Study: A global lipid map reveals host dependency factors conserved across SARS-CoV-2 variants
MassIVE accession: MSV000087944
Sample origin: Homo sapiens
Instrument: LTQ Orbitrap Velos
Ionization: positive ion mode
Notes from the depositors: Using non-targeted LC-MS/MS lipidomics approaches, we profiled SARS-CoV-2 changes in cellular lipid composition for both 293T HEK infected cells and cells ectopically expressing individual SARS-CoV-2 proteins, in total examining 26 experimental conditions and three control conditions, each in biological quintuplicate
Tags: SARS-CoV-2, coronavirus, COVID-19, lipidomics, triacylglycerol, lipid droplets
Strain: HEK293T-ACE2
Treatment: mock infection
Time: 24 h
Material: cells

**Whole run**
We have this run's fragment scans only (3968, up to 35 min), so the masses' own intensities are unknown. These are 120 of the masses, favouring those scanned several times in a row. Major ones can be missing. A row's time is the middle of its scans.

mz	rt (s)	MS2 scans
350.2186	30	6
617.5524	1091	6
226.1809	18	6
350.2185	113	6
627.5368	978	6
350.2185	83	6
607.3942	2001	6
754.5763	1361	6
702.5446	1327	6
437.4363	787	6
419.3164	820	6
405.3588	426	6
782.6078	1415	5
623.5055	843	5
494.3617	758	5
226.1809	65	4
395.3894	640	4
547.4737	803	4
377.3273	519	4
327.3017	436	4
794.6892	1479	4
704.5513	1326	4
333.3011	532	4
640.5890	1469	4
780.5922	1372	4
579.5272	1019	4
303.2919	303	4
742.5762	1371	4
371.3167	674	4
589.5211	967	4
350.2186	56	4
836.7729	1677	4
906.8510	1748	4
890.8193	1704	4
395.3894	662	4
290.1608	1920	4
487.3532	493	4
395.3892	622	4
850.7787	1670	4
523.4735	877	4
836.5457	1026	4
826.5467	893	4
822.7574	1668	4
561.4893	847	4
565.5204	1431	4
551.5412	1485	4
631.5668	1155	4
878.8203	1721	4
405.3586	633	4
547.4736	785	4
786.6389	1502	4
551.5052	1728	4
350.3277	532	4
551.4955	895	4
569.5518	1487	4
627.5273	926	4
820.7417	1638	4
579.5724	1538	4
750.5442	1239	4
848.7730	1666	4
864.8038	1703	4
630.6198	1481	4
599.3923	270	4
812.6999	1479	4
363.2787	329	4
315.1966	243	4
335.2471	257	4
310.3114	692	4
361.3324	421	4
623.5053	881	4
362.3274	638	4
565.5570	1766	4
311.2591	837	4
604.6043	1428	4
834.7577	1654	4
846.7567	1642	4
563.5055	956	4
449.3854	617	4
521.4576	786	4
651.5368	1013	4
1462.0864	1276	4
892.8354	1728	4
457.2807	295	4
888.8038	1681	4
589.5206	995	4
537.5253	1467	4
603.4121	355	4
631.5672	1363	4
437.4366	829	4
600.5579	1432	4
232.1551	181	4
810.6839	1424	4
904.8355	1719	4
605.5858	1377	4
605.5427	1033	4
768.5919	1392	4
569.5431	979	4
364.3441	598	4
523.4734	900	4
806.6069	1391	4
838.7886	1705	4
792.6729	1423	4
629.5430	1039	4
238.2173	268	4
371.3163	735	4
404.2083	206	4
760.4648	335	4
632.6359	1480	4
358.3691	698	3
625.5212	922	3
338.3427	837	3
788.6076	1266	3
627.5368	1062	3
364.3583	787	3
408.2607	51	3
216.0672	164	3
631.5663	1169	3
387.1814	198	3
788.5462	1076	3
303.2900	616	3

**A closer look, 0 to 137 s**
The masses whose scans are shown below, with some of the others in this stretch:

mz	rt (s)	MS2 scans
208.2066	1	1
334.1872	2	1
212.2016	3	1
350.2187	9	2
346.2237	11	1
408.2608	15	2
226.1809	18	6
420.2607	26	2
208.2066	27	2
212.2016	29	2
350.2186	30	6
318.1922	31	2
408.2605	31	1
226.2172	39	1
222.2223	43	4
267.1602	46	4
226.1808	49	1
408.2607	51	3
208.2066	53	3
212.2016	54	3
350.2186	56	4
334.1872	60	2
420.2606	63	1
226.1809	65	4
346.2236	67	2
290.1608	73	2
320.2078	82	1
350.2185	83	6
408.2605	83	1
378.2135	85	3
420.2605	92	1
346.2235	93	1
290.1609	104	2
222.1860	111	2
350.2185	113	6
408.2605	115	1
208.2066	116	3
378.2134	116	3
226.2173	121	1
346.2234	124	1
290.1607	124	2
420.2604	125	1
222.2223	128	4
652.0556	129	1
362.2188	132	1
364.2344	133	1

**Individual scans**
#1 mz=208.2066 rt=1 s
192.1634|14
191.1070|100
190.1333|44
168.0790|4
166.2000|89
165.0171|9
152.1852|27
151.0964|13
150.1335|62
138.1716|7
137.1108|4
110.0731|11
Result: Tentative composition C14H26N+. Some main peaks are unassigned, so the spectrum may be mixed.

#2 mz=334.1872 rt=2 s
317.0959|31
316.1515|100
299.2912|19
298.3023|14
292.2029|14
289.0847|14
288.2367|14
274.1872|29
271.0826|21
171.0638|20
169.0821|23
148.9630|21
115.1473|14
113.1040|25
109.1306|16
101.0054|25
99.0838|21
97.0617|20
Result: Tentative composition C15H28NO7+. The call may need more than this one scan. Some main peaks are unassigned, so the spectrum may be mixed.

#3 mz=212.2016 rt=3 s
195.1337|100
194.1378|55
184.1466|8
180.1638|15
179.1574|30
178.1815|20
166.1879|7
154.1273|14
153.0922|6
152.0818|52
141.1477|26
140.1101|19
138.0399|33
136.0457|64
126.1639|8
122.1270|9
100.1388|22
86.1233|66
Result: Tentative composition C13H26NO+. This scan alone may not settle the call. Some main peaks are unassigned, so the spectrum may be mixed.

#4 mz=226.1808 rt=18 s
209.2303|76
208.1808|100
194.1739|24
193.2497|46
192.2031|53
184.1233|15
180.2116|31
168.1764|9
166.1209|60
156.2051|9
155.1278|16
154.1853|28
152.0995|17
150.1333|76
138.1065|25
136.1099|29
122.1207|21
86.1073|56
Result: Tentative composition C13H24NO2+. Some main peaks are unassigned, so the spectrum may be mixed.

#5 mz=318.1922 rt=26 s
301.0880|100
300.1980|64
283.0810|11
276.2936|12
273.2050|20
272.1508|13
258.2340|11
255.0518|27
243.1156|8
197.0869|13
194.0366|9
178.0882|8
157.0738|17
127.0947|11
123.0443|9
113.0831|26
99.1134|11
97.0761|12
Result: Losses from the precursor: C2H6O to 272.1508. Fragments with one fitting formula: 97.0761 C5H9N2+.

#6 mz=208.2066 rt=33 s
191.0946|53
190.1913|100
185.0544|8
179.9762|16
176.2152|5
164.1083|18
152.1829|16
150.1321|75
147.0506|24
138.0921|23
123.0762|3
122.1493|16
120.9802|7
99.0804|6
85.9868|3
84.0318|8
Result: Tentative composition C14H26N+. Some main peaks are unassigned, so the spectrum may be mixed.

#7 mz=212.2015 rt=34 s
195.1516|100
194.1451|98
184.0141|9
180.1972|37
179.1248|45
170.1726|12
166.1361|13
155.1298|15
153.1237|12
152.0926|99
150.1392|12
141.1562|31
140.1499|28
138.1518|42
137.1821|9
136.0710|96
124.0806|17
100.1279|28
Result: Tentative composition C13H26NO+. Some main peaks are unassigned, so the spectrum may be mixed.

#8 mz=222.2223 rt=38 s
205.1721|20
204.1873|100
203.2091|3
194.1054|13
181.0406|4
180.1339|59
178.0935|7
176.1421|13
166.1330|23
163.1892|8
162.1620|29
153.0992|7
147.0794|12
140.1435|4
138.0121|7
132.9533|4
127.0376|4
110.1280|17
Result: Tentative composition C15H28N+. Some main peaks are unassigned, so the spectrum may be mixed.

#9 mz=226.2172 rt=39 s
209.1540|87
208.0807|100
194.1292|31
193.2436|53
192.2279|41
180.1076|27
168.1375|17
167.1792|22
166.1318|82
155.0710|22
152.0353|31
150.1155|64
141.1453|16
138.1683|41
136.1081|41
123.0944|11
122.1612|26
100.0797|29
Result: Tentative composition C14H28NO+. This scan alone may not settle the call. Some main peaks are unassigned, so the spectrum may be mixed.

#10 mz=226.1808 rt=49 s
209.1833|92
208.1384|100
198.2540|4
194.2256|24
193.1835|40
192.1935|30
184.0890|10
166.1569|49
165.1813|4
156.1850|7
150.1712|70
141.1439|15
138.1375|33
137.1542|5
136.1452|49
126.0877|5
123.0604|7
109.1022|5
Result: Tentative composition C13H24NO2+. Some main peaks are unassigned, so the spectrum may be mixed.

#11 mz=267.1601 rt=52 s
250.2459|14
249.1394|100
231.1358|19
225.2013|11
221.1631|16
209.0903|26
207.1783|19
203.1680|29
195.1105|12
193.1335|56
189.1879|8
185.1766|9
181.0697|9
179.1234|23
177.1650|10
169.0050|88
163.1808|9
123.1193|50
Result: Composition C15H23O4+; not identified further. This scan alone may not settle the call. Some main peaks are unassigned, so the spectrum may be mixed.

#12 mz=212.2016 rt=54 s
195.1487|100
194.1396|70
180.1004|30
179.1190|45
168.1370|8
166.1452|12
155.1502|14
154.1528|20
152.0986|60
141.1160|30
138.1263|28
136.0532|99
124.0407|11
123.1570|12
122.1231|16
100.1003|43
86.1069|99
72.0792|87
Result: Tentative composition C13H26NO+. Some main peaks are unassigned, so the spectrum may be mixed.

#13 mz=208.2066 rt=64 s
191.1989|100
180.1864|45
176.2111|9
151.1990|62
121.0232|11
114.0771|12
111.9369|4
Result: Tentative composition C14H26N+. Some main peaks are unassigned, so the spectrum may be mixed.

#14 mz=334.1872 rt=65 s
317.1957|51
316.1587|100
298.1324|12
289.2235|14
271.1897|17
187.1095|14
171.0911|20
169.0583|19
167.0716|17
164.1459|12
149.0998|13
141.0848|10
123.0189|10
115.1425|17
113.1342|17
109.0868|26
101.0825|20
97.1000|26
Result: Fragments with one fitting formula: 123.0189 C5H3N2O2+, 101.0825 C3H9N4+.

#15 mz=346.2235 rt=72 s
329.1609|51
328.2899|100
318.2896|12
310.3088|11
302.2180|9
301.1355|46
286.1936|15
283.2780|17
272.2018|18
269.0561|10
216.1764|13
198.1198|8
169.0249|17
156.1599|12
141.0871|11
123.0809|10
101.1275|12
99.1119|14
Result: Fragments with one fitting formula: 123.0809 C8H11O+.

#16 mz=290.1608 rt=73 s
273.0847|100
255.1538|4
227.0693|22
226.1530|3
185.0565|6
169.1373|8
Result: Composition C13H24NO6+; not identified further. This scan alone may not settle the call. Some main peaks are unassigned, so the spectrum may be mixed.

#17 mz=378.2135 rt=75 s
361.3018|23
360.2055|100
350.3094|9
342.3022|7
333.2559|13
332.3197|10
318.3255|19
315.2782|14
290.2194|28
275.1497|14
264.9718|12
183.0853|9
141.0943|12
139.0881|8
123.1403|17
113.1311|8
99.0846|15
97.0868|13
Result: Not annotated.

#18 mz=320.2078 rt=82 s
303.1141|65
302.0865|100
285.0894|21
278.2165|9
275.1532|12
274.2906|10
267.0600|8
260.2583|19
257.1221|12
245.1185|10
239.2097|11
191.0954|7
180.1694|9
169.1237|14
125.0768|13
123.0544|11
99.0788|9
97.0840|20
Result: Fragments with one fitting formula: 169.1237 C10H17O2+.

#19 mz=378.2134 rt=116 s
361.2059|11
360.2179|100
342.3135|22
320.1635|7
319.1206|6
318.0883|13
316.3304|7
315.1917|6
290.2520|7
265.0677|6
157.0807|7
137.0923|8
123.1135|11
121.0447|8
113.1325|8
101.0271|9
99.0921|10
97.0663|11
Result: Fragments with one fitting formula: 113.1325 C8H17+, 99.0921 C5H11N2+.

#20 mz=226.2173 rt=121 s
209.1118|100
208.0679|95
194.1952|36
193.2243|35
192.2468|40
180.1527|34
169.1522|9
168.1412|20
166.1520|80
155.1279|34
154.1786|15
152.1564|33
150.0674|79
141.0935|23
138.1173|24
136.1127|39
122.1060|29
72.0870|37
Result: Tentative composition C14H28NO+. This scan alone may not settle the call. Some main peaks are unassigned, so the spectrum may be mixed.

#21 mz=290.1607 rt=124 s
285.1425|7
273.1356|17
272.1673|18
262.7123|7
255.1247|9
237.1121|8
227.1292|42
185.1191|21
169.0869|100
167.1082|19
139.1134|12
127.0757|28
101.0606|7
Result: Likely formula C13H20O6 ([M+NH4]+, ion C13H24NO6+).
Candidates for C13H20O6 [M+NH4]+, with the chance of each: 6,8-dioxotridecanedioic acid, O=C(O)CCCCC(=O)CC(=O)CCCCC(=O)O 5% | CCC1CC(=O)OC(C)CC(=O)OC(C)CC(=O)O1 3% | CC(C)(CC(=O)CC(=O)CC(C)(C)C(=O)O)C(=O)O (in silico) 3% | not listed 89%
Peak formulas, by exact mass: 101.0606 C5H9O2+ | 127.0757 C7H11O2+ | 167.1082 C10H15O2+ | 169.0869 C9H13O3+ | 227.1292 C12H19O4+ (loss of CH5NO2) | 237.1121 C13H17O4+ (loss of 2 H2O + NH3) | 255.1247 C13H19O5+ (loss of H2O + NH3)

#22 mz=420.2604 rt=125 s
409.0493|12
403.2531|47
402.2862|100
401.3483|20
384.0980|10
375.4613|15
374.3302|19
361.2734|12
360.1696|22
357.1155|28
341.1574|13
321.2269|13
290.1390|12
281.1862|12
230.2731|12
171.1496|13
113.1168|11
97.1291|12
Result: No annotation.

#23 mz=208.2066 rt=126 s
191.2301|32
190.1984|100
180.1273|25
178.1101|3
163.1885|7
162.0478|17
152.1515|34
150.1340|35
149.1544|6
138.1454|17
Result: Tentative composition C14H26N+. Some main peaks are unassigned, so the spectrum may be mixed.

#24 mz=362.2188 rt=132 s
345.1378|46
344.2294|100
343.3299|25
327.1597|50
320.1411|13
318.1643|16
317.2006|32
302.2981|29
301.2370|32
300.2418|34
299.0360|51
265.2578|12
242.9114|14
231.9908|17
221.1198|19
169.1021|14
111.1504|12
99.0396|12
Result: Tentative composition C17H32NO7+. The call may need more than this one scan. Some main peaks are unassigned, so the spectrum may be mixed.

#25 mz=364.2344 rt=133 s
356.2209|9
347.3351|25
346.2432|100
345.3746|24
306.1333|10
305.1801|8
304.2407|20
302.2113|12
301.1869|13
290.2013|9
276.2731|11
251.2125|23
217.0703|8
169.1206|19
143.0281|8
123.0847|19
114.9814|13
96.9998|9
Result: Unassigned.

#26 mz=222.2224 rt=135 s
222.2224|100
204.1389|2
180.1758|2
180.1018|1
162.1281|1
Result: Likely formula C15H27N ([M+H]+, ion C15H28N+).

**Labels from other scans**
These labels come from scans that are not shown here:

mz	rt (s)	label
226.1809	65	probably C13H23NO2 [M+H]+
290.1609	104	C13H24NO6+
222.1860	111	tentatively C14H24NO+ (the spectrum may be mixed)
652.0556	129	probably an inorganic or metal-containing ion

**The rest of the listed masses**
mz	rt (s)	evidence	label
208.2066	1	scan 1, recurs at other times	tentatively C14H26N+ (the spectrum may be mixed) (perhaps background, or a peak's tail)
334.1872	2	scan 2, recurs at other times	tentatively C15H28NO7+ (the spectrum may be mixed) (perhaps background, or a peak's tail)
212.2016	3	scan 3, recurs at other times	tentatively C13H26NO+ (the spectrum may be mixed) (perhaps background, or a peak's tail)
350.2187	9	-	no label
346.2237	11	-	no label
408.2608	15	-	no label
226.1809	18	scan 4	tentatively C13H24NO2+ (the spectrum may be mixed)
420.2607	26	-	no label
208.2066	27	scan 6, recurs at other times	tentatively C14H26N+ (the spectrum may be mixed) (perhaps background, or a peak's tail)
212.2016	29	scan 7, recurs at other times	tentatively C13H26NO+ (the spectrum may be mixed) (perhaps background, or a peak's tail)
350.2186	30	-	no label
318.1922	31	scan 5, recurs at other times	no label (perhaps background, or a peak's tail)
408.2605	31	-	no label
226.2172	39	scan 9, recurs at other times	tentatively C14H28NO+ (the spectrum may be mixed) (perhaps background, or a peak's tail)
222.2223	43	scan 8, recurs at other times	tentatively C15H28N+ (the spectrum may be mixed) (perhaps background, or a peak's tail)
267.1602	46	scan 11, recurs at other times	probably C15H23O4+ (the spectrum may be mixed) (perhaps background, or a peak's tail)
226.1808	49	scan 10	tentatively C13H24NO2+ (the spectrum may be mixed)
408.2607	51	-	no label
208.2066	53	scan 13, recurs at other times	tentatively C14H26N+ (the spectrum may be mixed) (perhaps background, or a peak's tail)
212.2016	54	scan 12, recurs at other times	tentatively C13H26NO+ (the spectrum may be mixed) (perhaps background, or a peak's tail)
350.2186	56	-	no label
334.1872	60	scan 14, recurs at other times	no label (perhaps background, or a peak's tail)
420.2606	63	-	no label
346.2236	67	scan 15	no label
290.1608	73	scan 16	probably C13H24NO6+ (the spectrum may be mixed)
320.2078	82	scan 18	no label
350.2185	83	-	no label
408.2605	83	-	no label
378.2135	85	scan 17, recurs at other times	no label (perhaps background, or a peak's tail)
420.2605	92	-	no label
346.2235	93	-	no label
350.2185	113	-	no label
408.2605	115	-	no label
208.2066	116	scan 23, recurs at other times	tentatively C14H26N+ (the spectrum may be mixed) (perhaps background, or a peak's tail)
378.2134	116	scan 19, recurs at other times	no label (perhaps background, or a peak's tail)
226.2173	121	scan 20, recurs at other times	tentatively C14H28NO+ (the spectrum may be mixed) (perhaps background, or a peak's tail)
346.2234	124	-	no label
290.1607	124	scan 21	probably C13H20O6 [M+NH4]+
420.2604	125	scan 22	no label
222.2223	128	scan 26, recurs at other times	probably C15H27N [M+H]+ (perhaps background, or a peak's tail)
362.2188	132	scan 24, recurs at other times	tentatively C17H32NO7+ (the spectrum may be mixed) (perhaps background, or a peak's tail)
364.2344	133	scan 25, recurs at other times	no label (perhaps background, or a peak's tail)